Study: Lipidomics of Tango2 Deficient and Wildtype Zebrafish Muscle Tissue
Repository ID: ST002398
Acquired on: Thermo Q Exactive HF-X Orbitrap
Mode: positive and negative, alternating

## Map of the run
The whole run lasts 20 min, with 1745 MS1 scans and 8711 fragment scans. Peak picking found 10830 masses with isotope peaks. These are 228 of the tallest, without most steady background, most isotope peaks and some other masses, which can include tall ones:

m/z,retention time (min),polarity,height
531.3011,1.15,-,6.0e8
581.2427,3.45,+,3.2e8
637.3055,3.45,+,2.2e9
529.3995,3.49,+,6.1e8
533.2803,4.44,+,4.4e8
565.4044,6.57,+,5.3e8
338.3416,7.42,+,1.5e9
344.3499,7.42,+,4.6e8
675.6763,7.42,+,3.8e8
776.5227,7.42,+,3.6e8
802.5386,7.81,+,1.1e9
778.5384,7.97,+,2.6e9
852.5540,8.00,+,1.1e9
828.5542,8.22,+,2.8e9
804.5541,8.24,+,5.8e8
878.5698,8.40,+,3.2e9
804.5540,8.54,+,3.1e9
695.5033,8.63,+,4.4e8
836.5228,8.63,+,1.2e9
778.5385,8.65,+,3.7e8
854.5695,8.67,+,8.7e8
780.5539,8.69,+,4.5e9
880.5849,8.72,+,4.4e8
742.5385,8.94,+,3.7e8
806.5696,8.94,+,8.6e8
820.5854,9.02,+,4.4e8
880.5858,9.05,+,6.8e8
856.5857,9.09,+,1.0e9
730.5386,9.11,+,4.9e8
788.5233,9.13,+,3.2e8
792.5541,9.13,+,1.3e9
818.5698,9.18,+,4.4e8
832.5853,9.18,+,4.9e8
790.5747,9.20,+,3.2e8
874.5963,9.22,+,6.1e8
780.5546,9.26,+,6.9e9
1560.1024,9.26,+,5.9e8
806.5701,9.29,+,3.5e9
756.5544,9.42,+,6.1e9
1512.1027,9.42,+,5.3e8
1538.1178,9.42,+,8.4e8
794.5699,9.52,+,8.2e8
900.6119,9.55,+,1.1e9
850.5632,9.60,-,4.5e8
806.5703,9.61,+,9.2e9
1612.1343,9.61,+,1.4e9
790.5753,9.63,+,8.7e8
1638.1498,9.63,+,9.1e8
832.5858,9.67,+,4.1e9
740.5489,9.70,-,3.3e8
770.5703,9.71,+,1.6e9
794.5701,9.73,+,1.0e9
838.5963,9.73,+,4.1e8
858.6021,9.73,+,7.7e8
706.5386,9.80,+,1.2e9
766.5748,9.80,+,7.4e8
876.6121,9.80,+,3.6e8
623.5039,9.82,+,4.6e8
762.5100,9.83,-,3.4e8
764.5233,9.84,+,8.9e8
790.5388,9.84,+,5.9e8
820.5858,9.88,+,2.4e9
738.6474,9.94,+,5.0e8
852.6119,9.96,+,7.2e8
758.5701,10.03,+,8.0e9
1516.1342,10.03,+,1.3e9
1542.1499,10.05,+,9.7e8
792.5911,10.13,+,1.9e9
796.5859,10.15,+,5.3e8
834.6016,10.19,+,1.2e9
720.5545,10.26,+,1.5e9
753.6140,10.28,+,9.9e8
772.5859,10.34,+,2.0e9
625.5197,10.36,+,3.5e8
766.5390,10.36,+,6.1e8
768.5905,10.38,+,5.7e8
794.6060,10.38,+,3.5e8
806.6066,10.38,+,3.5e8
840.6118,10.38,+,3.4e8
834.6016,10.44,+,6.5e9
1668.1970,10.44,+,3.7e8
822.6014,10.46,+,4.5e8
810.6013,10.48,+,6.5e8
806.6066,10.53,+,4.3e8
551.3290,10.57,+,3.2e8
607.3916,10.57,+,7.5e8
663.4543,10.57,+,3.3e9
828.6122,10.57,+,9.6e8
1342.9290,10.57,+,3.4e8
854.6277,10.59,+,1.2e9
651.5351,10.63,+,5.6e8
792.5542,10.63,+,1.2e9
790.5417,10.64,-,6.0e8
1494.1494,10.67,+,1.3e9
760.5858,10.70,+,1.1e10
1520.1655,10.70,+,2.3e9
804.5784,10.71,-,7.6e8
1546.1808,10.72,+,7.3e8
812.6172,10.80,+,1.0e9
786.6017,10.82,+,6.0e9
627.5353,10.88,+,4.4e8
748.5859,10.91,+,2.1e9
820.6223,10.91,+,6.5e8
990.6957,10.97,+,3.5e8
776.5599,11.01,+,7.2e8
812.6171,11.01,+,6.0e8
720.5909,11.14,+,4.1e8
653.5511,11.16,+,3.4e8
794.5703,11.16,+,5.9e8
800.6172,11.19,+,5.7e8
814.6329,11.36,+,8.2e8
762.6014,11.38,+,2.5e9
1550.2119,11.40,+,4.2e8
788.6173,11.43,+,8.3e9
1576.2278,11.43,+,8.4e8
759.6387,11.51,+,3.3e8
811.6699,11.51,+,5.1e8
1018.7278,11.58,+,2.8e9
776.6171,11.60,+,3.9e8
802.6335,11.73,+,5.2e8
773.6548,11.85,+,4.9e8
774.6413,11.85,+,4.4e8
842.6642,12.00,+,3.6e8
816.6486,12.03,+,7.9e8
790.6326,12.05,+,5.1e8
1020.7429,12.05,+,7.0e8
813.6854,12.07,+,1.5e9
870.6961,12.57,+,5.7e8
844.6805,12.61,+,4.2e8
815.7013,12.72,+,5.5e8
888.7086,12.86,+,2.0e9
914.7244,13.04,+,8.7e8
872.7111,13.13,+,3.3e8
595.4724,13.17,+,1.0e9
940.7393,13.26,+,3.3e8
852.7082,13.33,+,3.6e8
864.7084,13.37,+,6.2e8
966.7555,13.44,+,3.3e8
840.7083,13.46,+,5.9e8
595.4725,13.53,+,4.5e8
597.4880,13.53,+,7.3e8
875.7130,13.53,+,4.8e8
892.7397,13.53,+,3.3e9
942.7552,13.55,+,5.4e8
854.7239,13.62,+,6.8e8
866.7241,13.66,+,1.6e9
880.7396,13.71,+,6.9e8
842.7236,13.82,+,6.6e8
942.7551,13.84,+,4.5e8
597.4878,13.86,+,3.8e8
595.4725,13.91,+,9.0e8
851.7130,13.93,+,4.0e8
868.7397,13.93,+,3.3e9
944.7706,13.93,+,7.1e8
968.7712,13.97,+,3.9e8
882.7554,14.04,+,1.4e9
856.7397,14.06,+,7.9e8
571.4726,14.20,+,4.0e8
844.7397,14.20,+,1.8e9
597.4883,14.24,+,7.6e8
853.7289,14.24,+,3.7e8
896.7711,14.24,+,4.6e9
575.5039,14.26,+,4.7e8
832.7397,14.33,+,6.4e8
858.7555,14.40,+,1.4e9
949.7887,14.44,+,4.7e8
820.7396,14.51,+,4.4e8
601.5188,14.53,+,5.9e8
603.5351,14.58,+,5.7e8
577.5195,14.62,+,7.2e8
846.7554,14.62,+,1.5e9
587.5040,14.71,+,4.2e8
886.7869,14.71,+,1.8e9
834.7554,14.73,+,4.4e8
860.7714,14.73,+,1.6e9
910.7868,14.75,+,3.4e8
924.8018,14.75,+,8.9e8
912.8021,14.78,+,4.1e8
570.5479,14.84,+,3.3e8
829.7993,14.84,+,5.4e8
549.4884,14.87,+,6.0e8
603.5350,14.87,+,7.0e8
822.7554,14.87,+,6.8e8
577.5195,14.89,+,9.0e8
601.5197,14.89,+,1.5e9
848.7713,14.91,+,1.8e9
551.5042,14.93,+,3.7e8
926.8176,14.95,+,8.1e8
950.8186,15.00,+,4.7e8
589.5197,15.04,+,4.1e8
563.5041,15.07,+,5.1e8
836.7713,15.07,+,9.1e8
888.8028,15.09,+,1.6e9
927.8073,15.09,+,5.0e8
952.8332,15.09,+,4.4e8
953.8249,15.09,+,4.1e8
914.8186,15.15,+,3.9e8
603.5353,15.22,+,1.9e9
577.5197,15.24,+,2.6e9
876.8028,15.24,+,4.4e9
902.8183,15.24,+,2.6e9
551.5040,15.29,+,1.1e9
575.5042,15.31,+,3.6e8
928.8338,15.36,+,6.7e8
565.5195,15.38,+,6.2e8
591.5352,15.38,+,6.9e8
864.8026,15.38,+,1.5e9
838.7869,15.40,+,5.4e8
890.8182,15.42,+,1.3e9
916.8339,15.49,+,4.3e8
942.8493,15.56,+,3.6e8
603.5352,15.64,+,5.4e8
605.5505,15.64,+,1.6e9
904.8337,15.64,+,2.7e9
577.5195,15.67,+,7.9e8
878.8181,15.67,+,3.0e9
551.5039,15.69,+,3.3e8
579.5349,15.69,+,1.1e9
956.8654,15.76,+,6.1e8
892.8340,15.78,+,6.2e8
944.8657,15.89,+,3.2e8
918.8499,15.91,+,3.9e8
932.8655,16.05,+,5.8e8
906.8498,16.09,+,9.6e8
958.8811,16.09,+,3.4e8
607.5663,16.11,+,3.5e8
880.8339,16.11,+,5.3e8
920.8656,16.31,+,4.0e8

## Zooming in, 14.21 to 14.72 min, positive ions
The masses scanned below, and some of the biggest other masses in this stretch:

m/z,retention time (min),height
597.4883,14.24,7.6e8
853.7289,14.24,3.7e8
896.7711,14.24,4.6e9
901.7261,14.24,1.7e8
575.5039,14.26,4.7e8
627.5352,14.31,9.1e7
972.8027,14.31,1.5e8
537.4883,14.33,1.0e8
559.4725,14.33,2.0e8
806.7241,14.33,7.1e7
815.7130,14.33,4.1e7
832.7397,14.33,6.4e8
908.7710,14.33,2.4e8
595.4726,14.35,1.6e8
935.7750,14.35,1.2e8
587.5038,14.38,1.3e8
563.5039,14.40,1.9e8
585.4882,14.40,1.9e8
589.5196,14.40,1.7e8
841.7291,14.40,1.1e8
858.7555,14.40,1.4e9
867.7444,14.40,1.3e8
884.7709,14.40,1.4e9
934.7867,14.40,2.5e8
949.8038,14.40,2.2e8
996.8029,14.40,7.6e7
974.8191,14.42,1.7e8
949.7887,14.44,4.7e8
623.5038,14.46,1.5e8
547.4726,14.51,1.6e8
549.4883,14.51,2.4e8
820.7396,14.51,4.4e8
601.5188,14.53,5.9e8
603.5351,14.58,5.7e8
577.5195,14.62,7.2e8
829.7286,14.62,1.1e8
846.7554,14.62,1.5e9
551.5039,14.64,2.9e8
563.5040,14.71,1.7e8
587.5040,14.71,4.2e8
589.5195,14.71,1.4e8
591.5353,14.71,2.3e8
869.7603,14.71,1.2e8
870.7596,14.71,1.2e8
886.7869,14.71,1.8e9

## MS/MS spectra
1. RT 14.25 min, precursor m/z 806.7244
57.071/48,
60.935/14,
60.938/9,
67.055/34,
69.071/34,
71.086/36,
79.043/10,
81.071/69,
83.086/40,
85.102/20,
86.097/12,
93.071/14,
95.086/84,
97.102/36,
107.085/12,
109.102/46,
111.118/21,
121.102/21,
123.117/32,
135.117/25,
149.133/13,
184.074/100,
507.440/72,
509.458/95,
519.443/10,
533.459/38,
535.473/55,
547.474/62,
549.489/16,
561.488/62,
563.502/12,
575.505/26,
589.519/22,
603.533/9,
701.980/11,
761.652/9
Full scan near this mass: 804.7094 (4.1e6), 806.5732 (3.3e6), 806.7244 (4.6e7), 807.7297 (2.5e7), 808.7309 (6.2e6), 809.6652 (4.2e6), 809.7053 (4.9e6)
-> Formula only (level 4): ion C50H96NO6+; adduct uncertain.
Peak formulas, by exact mass:
- 575.505: C37H67O4+
- 561.488: C36H65O4+
- 549.489: C35H65O4+
- 547.474: C35H63O4+
- 535.473: C34H63O4+
- 533.459: C34H61O4+
- 519.443: C33H59O4+
- 509.458: C32H61O4+
- 149.133: C11H17+
- 135.117: C10H15+
- 123.117: C9H15+
- 121.102: C9H13+
- 111.118: C8H15+
- 109.102: C8H13+
- 107.085: C8H11+
- 97.102: C7H13+
- 95.086: C7H11+
- 93.071: C7H9+
- 86.097: C5H12N+
- 85.102: C6H13+
- 83.086: C6H11+
- 81.071: C6H9+
- 71.086: C5H11+
- 69.071: C5H9+
- 67.055: C5H7+
- 57.071: C4H9+

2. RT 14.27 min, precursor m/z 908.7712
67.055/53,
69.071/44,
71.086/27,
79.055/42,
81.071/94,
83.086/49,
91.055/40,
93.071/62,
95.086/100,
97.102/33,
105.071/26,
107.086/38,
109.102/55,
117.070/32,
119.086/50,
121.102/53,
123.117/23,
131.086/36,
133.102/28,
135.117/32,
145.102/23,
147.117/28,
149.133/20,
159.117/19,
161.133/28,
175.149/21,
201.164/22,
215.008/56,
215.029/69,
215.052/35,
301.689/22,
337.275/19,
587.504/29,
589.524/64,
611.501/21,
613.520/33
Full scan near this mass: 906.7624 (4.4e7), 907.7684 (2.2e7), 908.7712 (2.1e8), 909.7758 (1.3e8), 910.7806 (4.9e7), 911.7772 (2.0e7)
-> Ion formula C58H102NO6+; adduct and structure open. Likely class: Glycerolipids. A better scan would help confirm this.
Peak formulas, by exact mass:
- 613.520: C40H69O4+
- 589.524: C41H67NO+•
- 587.504: C38H67O4+
- 337.275: C21H37O3+
- 201.164: C15H21+
- 175.149: C13H19+
- 161.133: C12H17+
- 159.117: C12H15+
- 149.133: C11H17+
- 147.117: C11H15+
- 145.102: C11H13+
- 135.117: C10H15+
- 133.102: C10H13+
- 131.086: C10H11+
- 123.117: C9H15+
- 121.102: C9H13+
- 119.086: C9H11+
- 117.070: C9H9+
- 109.102: C8H13+
- 107.086: C8H11+
- 105.071: C8H9+
- 97.102: C7H13+
- 95.086: C7H11+
- 93.071: C7H9+
- 91.055: C7H7+
- 83.086: C6H11+
- 81.071: C6H9+
- 79.055: C6H7+
- 71.086: C5H11+
- 69.071: C5H9+
- 67.055: C5H7+

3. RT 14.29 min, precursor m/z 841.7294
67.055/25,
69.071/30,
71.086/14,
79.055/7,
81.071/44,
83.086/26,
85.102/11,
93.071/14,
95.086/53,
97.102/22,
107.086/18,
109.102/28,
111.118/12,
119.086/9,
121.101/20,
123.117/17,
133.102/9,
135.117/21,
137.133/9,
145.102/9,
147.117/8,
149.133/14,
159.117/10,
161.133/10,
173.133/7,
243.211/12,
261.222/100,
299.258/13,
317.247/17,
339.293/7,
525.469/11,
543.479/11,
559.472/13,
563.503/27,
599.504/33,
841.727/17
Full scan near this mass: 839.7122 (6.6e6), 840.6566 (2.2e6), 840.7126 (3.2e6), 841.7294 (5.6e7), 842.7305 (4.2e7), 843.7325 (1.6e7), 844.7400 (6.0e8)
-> Ion formula probably C54H97O6+.
Peak formulas, by exact mass:
- 841.727: C54H97O6+ precursor
- 599.504: C39H67O4+
- 543.479: C36H63O3+
- 525.469: C36H61O2+
- 261.222: C18H29O+
- 243.211: C18H27+
- 173.133: C13H17+
- 161.133: C12H17+
- 159.117: C12H15+
- 149.133: C11H17+
- 147.117: C11H15+
- 145.102: C11H13+
- 137.133: C10H17+
- 135.117: C10H15+
- 133.102: C10H13+
- 123.117: C9H15+
- 121.101: C9H13+
- 119.086: C9H11+
- 111.118: C8H15+
- 109.102: C8H13+
- 107.086: C8H11+
- 97.102: C7H13+
- 95.086: C7H11+
- 93.071: C7H9+
- 85.102: C6H13+
- 83.086: C6H11+
- 81.071: C6H9+
- 79.055: C6H7+
- 71.086: C5H11+
- 69.071: C5H9+
- 67.055: C5H7+

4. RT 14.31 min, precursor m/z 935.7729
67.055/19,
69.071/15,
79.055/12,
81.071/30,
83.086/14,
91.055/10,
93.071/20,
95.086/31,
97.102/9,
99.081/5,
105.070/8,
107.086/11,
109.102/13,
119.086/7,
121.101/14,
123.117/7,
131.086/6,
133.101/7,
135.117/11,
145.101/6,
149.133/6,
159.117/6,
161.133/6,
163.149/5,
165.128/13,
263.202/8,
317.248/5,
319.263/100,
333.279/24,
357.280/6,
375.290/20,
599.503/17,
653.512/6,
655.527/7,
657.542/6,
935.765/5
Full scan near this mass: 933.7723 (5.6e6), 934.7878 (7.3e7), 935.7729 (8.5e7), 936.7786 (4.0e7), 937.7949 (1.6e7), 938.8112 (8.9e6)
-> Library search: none. No confident formula. Low-mass fragments fit 165.128 C11H17O+, 163.149 C12H19+, 161.133 C12H17+, 149.133 C11H17+, 145.101 C11H13+, 135.117 C10H15+, 133.101 C10H13+, 131.086 C10H11+, 123.117 C9H15+, 121.101 C9H13+, 119.086 C9H11+, 109.102 C8H13+, 107.086 C8H11+, 105.070 C8H9+, 97.102 C7H13+, 95.086 C7H11+, 93.071 C7H9+, 91.055 C7H7+, 83.086 C6H11+, 81.071 C6H9+, 79.055 C6H7+, 69.071 C5H9+, 67.055 C5H7+.

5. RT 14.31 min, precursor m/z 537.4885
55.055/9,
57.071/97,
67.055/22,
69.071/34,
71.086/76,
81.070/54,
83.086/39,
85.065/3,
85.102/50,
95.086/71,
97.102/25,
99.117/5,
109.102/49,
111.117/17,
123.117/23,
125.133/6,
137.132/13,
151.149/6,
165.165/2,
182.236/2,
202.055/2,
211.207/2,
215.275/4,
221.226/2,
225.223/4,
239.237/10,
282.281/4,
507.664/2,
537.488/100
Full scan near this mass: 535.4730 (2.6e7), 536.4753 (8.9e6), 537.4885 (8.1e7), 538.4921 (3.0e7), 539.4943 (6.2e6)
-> Ion formula C34H65O4+; adduct and structure open. Likely class: Glycerolipids.
Peak formulas, by exact mass:
- 537.488: C34H65O4+ precursor
- 239.237: C16H31O+
- 151.149: C11H19+
- 137.132: C10H17+
- 125.133: C9H17+
- 123.117: C9H15+
- 111.117: C8H15+
- 109.102: C8H13+
- 99.117: C7H15+
- 97.102: C7H13+
- 95.086: C7H11+
- 85.102: C6H13+
- 83.086: C6H11+
- 81.070: C6H9+
- 71.086: C5H11+
- 69.071: C5H9+
- 67.055: C5H7+
- 57.071: C4H9+
- 55.055: C4H7+

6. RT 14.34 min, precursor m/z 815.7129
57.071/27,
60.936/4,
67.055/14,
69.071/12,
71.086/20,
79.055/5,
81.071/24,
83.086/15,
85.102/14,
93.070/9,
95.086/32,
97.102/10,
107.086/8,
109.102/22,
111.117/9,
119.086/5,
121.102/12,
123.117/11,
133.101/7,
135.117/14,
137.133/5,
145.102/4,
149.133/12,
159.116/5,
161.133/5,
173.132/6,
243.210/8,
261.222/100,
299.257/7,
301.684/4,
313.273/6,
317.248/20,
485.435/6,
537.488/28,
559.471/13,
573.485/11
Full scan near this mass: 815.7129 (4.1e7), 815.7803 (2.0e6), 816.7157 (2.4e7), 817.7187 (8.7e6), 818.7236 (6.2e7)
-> Ion formula probably C52H95O6+.
Peak formulas, by exact mass:
- 317.248: C21H33O2+
- 261.222: C18H29O+
- 173.132: C13H17+
- 161.133: C12H17+
- 149.133: C11H17+
- 137.133: C10H17+
- 135.117: C10H15+
- 133.101: C10H13+
- 123.117: C9H15+
- 121.102: C9H13+
- 119.086: C9H11+
- 111.117: C8H15+
- 109.102: C8H13+
- 107.086: C8H11+
- 97.102: C7H13+
- 95.086: C7H11+
- 93.070: C7H9+
- 85.102: C6H13+
- 83.086: C6H11+
- 81.071: C6H9+
- 79.055: C6H7+
- 71.086: C5H11+
- 69.071: C5H9+
- 67.055: C5H7+
- 57.071: C4H9+

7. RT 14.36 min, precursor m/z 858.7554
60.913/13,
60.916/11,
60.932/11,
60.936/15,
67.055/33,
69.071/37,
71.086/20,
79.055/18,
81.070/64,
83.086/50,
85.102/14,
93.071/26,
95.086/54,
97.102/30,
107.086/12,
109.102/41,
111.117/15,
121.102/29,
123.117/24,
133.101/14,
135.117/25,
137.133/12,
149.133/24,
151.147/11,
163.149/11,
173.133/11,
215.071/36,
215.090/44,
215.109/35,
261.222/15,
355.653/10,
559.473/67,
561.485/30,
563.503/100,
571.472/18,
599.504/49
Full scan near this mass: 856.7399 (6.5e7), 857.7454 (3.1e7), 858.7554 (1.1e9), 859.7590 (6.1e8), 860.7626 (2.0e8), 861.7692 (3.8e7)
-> [M+NH4]+ of TG 51:4, C54H96O6 (rule-based lipid annotation). Only the total of carbons and double bonds is known.
Peak formulas, by exact mass:
- 599.504: C39H67O4+
- 559.473: C36H63O4+
- 261.222: C18H29O+
- 215.071: C13H11O3+
- 173.133: C13H17+
- 163.149: C12H19+
- 149.133: C11H17+
- 137.133: C10H17+
- 135.117: C10H15+
- 133.101: C10H13+
- 123.117: C9H15+
- 121.102: C9H13+
- 111.117: C8H15+
- 109.102: C8H13+
- 107.086: C8H11+
- 97.102: C7H13+
- 95.086: C7H11+
- 93.071: C7H9+
- 85.102: C6H13+
- 83.086: C6H11+
- 81.070: C6H9+
- 79.055: C6H7+
- 71.086: C5H11+
- 69.071: C5H9+
- 67.055: C5H7+

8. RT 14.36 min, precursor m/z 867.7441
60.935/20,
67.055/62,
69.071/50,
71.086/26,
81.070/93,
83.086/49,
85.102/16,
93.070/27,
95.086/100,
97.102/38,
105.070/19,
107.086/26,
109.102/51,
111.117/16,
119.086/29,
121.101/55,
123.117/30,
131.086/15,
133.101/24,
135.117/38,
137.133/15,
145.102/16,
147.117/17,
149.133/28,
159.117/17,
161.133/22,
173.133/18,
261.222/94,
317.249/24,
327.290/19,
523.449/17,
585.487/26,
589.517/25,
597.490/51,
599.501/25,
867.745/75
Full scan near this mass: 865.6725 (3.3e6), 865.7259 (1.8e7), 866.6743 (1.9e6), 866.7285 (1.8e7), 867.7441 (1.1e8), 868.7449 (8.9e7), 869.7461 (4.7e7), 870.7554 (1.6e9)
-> Ion formula probably C56H99O6+.
Peak formulas, by exact mass:
- 867.745: C56H99O6+ precursor
- 597.490: C39H65O4+
- 327.290: C20H39O3+
- 317.249: C21H33O2+
- 261.222: C18H29O+
- 173.133: C13H17+
- 161.133: C12H17+
- 159.117: C12H15+
- 149.133: C11H17+
- 147.117: C11H15+
- 145.102: C11H13+
- 137.133: C10H17+
- 135.117: C10H15+
- 133.101: C10H13+
- 131.086: C10H11+
- 123.117: C9H15+
- 121.101: C9H13+
- 119.086: C9H11+
- 111.117: C8H15+
- 109.102: C8H13+
- 107.086: C8H11+
- 105.070: C8H9+
- 97.102: C7H13+
- 95.086: C7H11+
- 93.070: C7H9+
- 85.102: C6H13+
- 83.086: C6H11+
- 81.070: C6H9+
- 71.086: C5H11+
- 69.071: C5H9+
- 67.055: C5H7+

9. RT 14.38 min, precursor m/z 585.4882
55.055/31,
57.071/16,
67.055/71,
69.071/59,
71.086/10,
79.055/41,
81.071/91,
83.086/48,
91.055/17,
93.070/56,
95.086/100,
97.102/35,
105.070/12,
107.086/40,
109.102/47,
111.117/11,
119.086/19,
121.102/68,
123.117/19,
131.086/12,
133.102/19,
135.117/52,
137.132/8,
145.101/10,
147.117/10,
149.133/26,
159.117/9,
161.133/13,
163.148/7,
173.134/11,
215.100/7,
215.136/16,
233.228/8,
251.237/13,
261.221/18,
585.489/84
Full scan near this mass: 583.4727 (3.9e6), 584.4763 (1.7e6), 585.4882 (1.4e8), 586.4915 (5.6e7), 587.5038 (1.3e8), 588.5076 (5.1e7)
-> Ion formula probably C36H66NaO4+. Another ion of the same compound would help confirm this.
Peak formulas, by exact mass:
- 585.489: C36H66NaO4+ precursor
- 251.237: C15H32NaO+
- 233.228: C17H29+
- 173.134: C13H17+
- 163.148: C12H19+
- 161.133: C12H17+
- 159.117: C12H15+
- 149.133: C11H17+
- 147.117: C11H15+
- 145.101: C11H13+
- 137.132: C10H17+
- 135.117: C10H15+
- 133.102: C10H13+
- 131.086: C10H11+
- 123.117: C9H15+
- 121.102: C9H13+
- 119.086: C9H11+
- 111.117: C8H15+
- 109.102: C8H13+
- 107.086: C8H11+
- 105.070: C8H9+
- 97.102: C7H13+
- 95.086: C7H11+
- 93.070: C7H9+
- 91.055: C7H7+
- 83.086: C6H11+
- 81.071: C6H9+
- 79.055: C6H7+
- 71.086: C5H11+
- 69.071: C5H9+
- 67.055: C5H7+
- 57.071: C4H9+
- 55.055: C4H7+

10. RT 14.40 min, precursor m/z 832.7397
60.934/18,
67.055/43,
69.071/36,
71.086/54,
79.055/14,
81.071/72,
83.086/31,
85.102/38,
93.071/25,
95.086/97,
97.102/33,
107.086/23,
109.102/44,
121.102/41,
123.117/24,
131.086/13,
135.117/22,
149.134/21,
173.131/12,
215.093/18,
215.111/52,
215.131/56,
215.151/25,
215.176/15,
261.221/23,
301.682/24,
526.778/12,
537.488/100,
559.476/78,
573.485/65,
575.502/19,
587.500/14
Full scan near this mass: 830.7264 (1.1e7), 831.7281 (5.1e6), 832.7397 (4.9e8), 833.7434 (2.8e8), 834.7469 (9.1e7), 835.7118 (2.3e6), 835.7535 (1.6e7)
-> Ion formula C52H98NO6+; adduct and structure open. Likely class: Glycerolipids.
Peak formulas, by exact mass:
- 559.476: C36H63O4+
- 537.488: C34H65O4+
- 215.131: C14H17NO+•
- 149.134: C11H17+
- 135.117: C10H15+
- 131.086: C10H11+
- 123.117: C9H15+
- 121.102: C9H13+
- 109.102: C8H13+
- 107.086: C8H11+
- 97.102: C7H13+
- 95.086: C7H11+
- 93.071: C7H9+
- 85.102: C6H13+
- 83.086: C6H11+
- 81.071: C6H9+
- 79.055: C6H7+
- 71.086: C5H11+
- 69.071: C5H9+
- 67.055: C5H7+

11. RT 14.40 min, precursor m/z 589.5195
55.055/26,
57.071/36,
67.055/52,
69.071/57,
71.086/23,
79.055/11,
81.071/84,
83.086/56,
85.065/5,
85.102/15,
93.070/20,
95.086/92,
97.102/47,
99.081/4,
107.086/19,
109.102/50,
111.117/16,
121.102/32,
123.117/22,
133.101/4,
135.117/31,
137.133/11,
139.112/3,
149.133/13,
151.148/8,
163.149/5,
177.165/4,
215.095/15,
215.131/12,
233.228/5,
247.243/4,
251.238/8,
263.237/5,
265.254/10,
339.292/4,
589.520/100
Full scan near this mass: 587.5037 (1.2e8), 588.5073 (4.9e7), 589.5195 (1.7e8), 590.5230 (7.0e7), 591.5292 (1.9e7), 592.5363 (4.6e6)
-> Ion formula C38H69O4+; adduct and structure open. Likely class: Glycerolipids.
Peak formulas, by exact mass:
- 589.520: C38H69O4+ precursor
- 265.254: C18H33O+
- 263.237: C18H31O+
- 251.238: C17H31O+
- 247.243: C18H31+
- 233.228: C17H29+
- 177.165: C13H21+
- 163.149: C12H19+
- 151.148: C11H19+
- 149.133: C11H17+
- 137.133: C10H17+
- 135.117: C10H15+
- 133.101: C10H13+
- 123.117: C9H15+
- 121.102: C9H13+
- 111.117: C8H15+
- 109.102: C8H13+
- 107.086: C8H11+
- 99.081: C6H11O+
- 97.102: C7H13+
- 95.086: C7H11+
- 93.070: C7H9+
- 85.102: C6H13+
- 85.065: C5H9O+
- 83.086: C6H11+
- 81.071: C6H9+
- 79.055: C6H7+
- 71.086: C5H11+
- 69.071: C5H9+
- 67.055: C5H7+
- 57.071: C4H9+
- 55.055: C4H7+

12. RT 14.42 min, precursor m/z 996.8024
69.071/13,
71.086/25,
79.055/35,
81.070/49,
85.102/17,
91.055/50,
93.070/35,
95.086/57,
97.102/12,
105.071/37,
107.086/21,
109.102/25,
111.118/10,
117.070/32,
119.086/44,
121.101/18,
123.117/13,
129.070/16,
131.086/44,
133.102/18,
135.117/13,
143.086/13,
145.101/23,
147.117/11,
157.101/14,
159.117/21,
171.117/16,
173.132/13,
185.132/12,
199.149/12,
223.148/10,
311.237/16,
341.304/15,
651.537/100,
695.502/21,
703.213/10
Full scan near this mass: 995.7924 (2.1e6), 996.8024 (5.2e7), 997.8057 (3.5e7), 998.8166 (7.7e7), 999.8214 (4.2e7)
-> Ion formula probably C65H106NO6+.
Peak formulas, by exact mass:
- 651.537: C43H71O4+
- 199.149: C15H19+
- 185.132: C14H17+
- 171.117: C13H15+
- 159.117: C12H15+
- 157.101: C12H13+
- 147.117: C11H15+
- 145.101: C11H13+
- 143.086: C11H11+
- 135.117: C10H15+
- 133.102: C10H13+
- 131.086: C10H11+
- 129.070: C10H9+
- 123.117: C9H15+
- 121.101: C9H13+
- 119.086: C9H11+
- 117.070: C9H9+
- 111.118: C8H15+
- 109.102: C8H13+
- 107.086: C8H11+
- 105.071: C8H9+
- 97.102: C7H13+
- 95.086: C7H11+
- 93.070: C7H9+
- 91.055: C7H7+
- 85.102: C6H13+
- 81.070: C6H9+
- 79.055: C6H7+
- 71.086: C5H11+
- 69.071: C5H9+

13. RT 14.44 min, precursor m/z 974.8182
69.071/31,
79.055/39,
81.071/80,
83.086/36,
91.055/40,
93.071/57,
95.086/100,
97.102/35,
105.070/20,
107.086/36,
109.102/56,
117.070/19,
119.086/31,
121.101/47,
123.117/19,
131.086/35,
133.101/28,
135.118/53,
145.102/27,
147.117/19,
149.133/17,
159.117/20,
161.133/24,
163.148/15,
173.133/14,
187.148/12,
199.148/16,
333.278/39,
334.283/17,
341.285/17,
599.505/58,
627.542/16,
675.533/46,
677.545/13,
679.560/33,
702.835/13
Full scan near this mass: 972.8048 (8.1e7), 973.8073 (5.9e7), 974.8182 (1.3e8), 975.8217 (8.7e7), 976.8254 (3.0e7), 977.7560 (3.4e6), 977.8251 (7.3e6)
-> Ion formula probably C63H108NO6+.
Peak formulas, by exact mass:
- 627.542: C44H69NO+•
- 599.505: C39H67O4+
- 341.285: C24H37O+
- 199.148: C15H19+
- 173.133: C13H17+
- 161.133: C12H17+
- 159.117: C12H15+
- 149.133: C11H17+
- 147.117: C11H15+
- 145.102: C11H13+
- 135.118: C10H15+
- 133.101: C10H13+
- 131.086: C10H11+
- 123.117: C9H15+
- 121.101: C9H13+
- 119.086: C9H11+
- 117.070: C9H9+
- 109.102: C8H13+
- 107.086: C8H11+
- 105.070: C8H9+
- 97.102: C7H13+
- 95.086: C7H11+
- 93.071: C7H9+
- 91.055: C7H7+
- 83.086: C6H11+
- 81.071: C6H9+
- 79.055: C6H7+
- 69.071: C5H9+

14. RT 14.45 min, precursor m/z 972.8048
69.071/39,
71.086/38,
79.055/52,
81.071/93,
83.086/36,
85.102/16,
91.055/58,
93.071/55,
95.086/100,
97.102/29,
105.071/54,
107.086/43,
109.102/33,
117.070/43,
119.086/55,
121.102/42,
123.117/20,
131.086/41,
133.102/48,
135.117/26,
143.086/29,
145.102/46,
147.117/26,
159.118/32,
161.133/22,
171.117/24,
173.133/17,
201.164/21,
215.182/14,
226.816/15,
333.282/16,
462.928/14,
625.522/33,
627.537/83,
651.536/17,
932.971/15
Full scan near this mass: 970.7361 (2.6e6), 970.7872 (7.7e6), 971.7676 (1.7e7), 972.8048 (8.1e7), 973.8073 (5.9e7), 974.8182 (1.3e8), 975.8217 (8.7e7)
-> Ion formula C63H106NO6+; adduct and structure open. Likely class: Glycerolipids.
Peak formulas, by exact mass:
- 651.536: C43H71O4+
- 627.537: C41H71O4+
- 625.522: C41H69O4+
- 201.164: C15H21+
- 173.133: C13H17+
- 171.117: C13H15+
- 161.133: C12H17+
- 159.118: C12H15+
- 147.117: C11H15+
- 145.102: C11H13+
- 143.086: C11H11+
- 135.117: C10H15+
- 133.102: C10H13+
- 131.086: C10H11+
- 123.117: C9H15+
- 121.102: C9H13+
- 119.086: C9H11+
- 117.070: C9H9+
- 109.102: C8H13+
- 107.086: C8H11+
- 105.071: C8H9+
- 97.102: C7H13+
- 95.086: C7H11+
- 93.071: C7H9+
- 91.055: C7H7+
- 85.102: C6H13+
- 83.086: C6H11+
- 81.071: C6H9+
- 79.055: C6H7+
- 71.086: C5H11+
- 69.071: C5H9+

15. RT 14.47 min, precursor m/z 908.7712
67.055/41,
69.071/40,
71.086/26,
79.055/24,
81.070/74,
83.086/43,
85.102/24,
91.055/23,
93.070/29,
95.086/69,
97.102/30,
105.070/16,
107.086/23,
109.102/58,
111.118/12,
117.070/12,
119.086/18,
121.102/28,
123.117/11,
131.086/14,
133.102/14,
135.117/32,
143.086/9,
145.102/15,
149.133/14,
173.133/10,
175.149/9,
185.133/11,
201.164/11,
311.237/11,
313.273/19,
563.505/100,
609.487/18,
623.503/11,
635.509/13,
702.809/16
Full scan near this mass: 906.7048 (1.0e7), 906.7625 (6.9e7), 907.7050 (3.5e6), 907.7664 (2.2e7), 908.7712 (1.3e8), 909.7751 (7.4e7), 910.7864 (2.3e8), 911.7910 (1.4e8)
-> [M+NH4]+ of TG 55:7, C58H98O6 (rule-based lipid annotation).
Peak formulas, by exact mass:
- 563.505: C36H67O4+
- 185.133: C14H17+
- 175.149: C13H19+
- 173.133: C13H17+
- 149.133: C11H17+
- 145.102: C11H13+
- 143.086: C11H11+
- 135.117: C10H15+
- 133.102: C10H13+
- 131.086: C10H11+
- 123.117: C9H15+
- 121.102: C9H13+
- 119.086: C9H11+
- 117.070: C9H9+
- 111.118: C8H15+
- 109.102: C8H13+
- 107.086: C8H11+
- 105.070: C8H9+
- 97.102: C7H13+
- 95.086: C7H11+
- 93.070: C7H9+
- 91.055: C7H7+
- 85.102: C6H13+
- 83.086: C6H11+
- 81.070: C6H9+
- 79.055: C6H7+
- 71.086: C5H11+
- 69.071: C5H9+
- 67.055: C5H7+

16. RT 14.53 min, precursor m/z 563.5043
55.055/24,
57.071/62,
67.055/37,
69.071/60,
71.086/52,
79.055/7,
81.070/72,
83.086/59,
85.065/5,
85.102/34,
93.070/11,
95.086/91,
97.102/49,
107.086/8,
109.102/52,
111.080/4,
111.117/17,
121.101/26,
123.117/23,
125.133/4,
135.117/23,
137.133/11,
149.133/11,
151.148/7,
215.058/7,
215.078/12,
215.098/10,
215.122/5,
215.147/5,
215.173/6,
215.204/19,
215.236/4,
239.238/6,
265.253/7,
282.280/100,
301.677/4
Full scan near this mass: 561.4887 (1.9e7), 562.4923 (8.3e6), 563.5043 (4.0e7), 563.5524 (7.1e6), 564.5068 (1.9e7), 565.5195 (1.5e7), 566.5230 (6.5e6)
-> Elutes with scan 15, which has this ion among its fragments, so it may be a piece formed before the scan. Going by this scan only: Ion formula C36H67O4+; adduct and structure open. Likely class: Glycerolipids.
Peak formulas, by exact mass:
- 265.253: C18H33O+
- 239.238: C16H31O+
- 151.148: C11H19+
- 149.133: C11H17+
- 137.133: C10H17+
- 135.117: C10H15+
- 125.133: C9H17+
- 123.117: C9H15+
- 121.101: C9H13+
- 111.117: C8H15+
- 109.102: C8H13+
- 107.086: C8H11+
- 97.102: C7H13+
- 95.086: C7H11+
- 93.070: C7H9+
- 85.102: C6H13+
- 85.065: C5H9O+
- 83.086: C6H11+
- 81.070: C6H9+
- 79.055: C6H7+
- 71.086: C5H11+
- 69.071: C5H9+
- 67.055: C5H7+
- 57.071: C4H9+
- 55.055: C4H7+

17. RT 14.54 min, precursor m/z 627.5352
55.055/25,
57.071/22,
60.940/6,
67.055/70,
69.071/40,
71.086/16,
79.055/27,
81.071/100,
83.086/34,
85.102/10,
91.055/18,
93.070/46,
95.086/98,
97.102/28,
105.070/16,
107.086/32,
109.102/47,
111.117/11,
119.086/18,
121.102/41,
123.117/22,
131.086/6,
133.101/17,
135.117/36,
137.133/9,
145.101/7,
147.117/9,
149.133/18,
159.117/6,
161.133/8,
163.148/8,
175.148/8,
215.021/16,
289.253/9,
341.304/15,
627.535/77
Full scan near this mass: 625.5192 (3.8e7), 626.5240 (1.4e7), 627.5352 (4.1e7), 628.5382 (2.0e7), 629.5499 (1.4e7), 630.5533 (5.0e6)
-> C41H71O4+; most likely C41H72O5 as [M+H-H2O]+. No structure assigned. Likely class: Glycerolipids.
Peak formulas, by exact mass:
- 627.535: C41H71O4+ precursor
- 289.253: C20H33O+
- 175.148: C13H19+
- 163.148: C12H19+
- 161.133: C12H17+
- 159.117: C12H15+
- 149.133: C11H17+
- 147.117: C11H15+
- 145.101: C11H13+
- 137.133: C10H17+
- 135.117: C10H15+
- 133.101: C10H13+
- 131.086: C10H11+
- 123.117: C9H15+
- 121.102: C9H13+
- 119.086: C9H11+
- 111.117: C8H15+
- 109.102: C8H13+
- 107.086: C8H11+
- 105.070: C8H9+
- 97.102: C7H13+
- 95.086: C7H11+
- 93.070: C7H9+
- 91.055: C7H7+
- 85.102: C6H13+
- 83.086: C6H11+
- 81.071: C6H9+
- 79.055: C6H7+
- 71.086: C5H11+
- 69.071: C5H9+
- 67.055: C5H7+
- 57.071: C4H9+
- 55.055: C4H7+

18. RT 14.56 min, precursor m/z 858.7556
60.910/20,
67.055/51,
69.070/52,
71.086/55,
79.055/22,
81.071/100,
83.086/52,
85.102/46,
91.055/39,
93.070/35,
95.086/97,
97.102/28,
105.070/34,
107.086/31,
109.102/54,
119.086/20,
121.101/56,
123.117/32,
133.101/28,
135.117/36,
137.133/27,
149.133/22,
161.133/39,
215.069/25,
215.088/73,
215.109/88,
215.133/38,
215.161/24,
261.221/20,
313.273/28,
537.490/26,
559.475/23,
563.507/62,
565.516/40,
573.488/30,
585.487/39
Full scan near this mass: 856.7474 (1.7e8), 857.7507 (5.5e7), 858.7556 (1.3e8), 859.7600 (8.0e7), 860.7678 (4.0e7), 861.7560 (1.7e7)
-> triacylglycerol; TG 51:4; C54H96O6; [M+NH4]+.
Peak formulas, by exact mass:
- 563.507: C36H67O4+
- 559.475: C36H63O4+
- 537.490: C34H65O4+
- 161.133: C12H17+
- 149.133: C11H17+
- 137.133: C10H17+
- 135.117: C10H15+
- 133.101: C10H13+
- 123.117: C9H15+
- 121.101: C9H13+
- 119.086: C9H11+
- 109.102: C8H13+
- 107.086: C8H11+
- 105.070: C8H9+
- 97.102: C7H13+
- 95.086: C7H11+
- 93.070: C7H9+
- 91.055: C7H7+
- 85.102: C6H13+
- 83.086: C6H11+
- 81.071: C6H9+
- 79.055: C6H7+
- 71.086: C5H11+
- 69.070: C5H9+
- 67.055: C5H7+

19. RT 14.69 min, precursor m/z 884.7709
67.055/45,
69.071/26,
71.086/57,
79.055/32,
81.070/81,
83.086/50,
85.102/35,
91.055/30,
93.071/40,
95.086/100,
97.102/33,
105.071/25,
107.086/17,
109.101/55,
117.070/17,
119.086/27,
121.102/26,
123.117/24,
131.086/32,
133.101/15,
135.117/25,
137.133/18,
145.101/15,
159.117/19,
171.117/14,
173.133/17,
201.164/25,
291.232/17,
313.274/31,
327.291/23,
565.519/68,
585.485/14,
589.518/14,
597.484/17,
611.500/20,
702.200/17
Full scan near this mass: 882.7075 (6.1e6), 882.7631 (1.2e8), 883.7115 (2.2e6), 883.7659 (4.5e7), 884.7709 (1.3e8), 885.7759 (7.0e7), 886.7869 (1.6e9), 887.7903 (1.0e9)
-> Ion formula probably C56H102NO6+.
Peak formulas, by exact mass:
- 327.291: C20H39O3+
- 313.274: C19H37O3+
- 291.232: C19H31O2+
- 201.164: C15H21+
- 173.133: C13H17+
- 171.117: C13H15+
- 159.117: C12H15+
- 145.101: C11H13+
- 137.133: C10H17+
- 135.117: C10H15+
- 133.101: C10H13+
- 131.086: C10H11+
- 123.117: C9H15+
- 121.102: C9H13+
- 119.086: C9H11+
- 117.070: C9H9+
- 109.101: C8H13+
- 107.086: C8H11+
- 105.071: C8H9+
- 97.102: C7H13+
- 95.086: C7H11+
- 93.071: C7H9+
- 91.055: C7H7+
- 85.102: C6H13+
- 83.086: C6H11+
- 81.070: C6H9+
- 79.055: C6H7+
- 71.086: C5H11+
- 69.071: C5H9+
- 67.055: C5H7+

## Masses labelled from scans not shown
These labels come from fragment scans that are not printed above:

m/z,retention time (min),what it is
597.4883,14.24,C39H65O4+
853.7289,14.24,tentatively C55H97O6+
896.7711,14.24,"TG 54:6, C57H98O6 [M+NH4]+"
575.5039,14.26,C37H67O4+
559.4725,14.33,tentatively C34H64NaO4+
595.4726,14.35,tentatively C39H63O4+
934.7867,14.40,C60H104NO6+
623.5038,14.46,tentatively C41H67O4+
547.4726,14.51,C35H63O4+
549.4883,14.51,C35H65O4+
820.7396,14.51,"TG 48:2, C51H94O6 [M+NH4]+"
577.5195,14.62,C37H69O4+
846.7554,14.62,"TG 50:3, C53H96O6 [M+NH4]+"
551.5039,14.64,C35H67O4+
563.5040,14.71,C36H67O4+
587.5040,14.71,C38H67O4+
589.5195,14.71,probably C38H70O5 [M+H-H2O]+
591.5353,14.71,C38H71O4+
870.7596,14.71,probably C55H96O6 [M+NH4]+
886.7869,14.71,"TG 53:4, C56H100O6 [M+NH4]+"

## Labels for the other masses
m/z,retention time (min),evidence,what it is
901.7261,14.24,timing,probably [M+Na]+ of the molecule that gives 896.7711 (TG 54:6)
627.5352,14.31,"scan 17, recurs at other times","probably C41H72O5 [M+H-H2O]+ (perhaps background, or a peak's tail)"
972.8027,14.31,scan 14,C63H106NO6+
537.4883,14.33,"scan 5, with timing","C34H65O4+, probably an in-source fragment of the molecule that gives 832.7397 (C52H98NO6+)"
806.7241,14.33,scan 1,C50H96NO6+
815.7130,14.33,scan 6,tentatively C52H95O6+
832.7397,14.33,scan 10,C52H98NO6+
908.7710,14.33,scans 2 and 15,"TG 55:7, C58H98O6 [M+NH4]+"
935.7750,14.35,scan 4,unlabelled
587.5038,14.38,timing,probably an in-source fragment of the molecule that gives 908.7710 (TG 55:7)
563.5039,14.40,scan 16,C36H67O4+
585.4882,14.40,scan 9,tentatively C36H66NaO4+
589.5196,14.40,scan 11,C38H69O4+
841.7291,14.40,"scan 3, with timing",probably [M+H]+ of the molecule that gives 858.7555 (TG 51:4)
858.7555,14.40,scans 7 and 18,"TG 51:4, C54H96O6 [M+NH4]+"
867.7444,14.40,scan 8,tentatively C56H99O6+
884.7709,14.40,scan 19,tentatively C56H102NO6+
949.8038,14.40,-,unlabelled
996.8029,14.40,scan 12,tentatively C65H106NO6+
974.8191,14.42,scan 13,tentatively C63H108NO6+
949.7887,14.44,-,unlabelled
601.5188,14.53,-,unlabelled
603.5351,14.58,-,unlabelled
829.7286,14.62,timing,probably [M+H]+ of the molecule that gives 846.7554 (TG 50:3)
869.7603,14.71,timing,probably [M+H]+ of the molecule that gives 886.7869 (TG 53:4)

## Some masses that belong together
- At 14.24 min, 2 masses probably come from one molecule, TG 54:6 (C57H98O6): 896.7711 [M+NH4]+ and 901.7261 [M+Na]+.
- At 14.33 min, 2 masses probably come from one molecule, TG 55:7 (C58H98O6): 908.7710 [M+NH4]+ and 587.5038 fragment.
- At 14.40 min, 2 masses probably come from one molecule, TG 51:4 (C54H96O6): 858.7555 [M+NH4]+ and 841.7291 [M+H]+.
- At 14.62 min, 2 masses probably come from one molecule, TG 50:3 (C53H96O6): 846.7554 [M+NH4]+ and 829.7286 [M+H]+.
- At 14.71 min, 2 masses probably come from one molecule, TG 53:4 (C56H100O6): 886.7869 [M+NH4]+ and 869.7603 [M+H]+.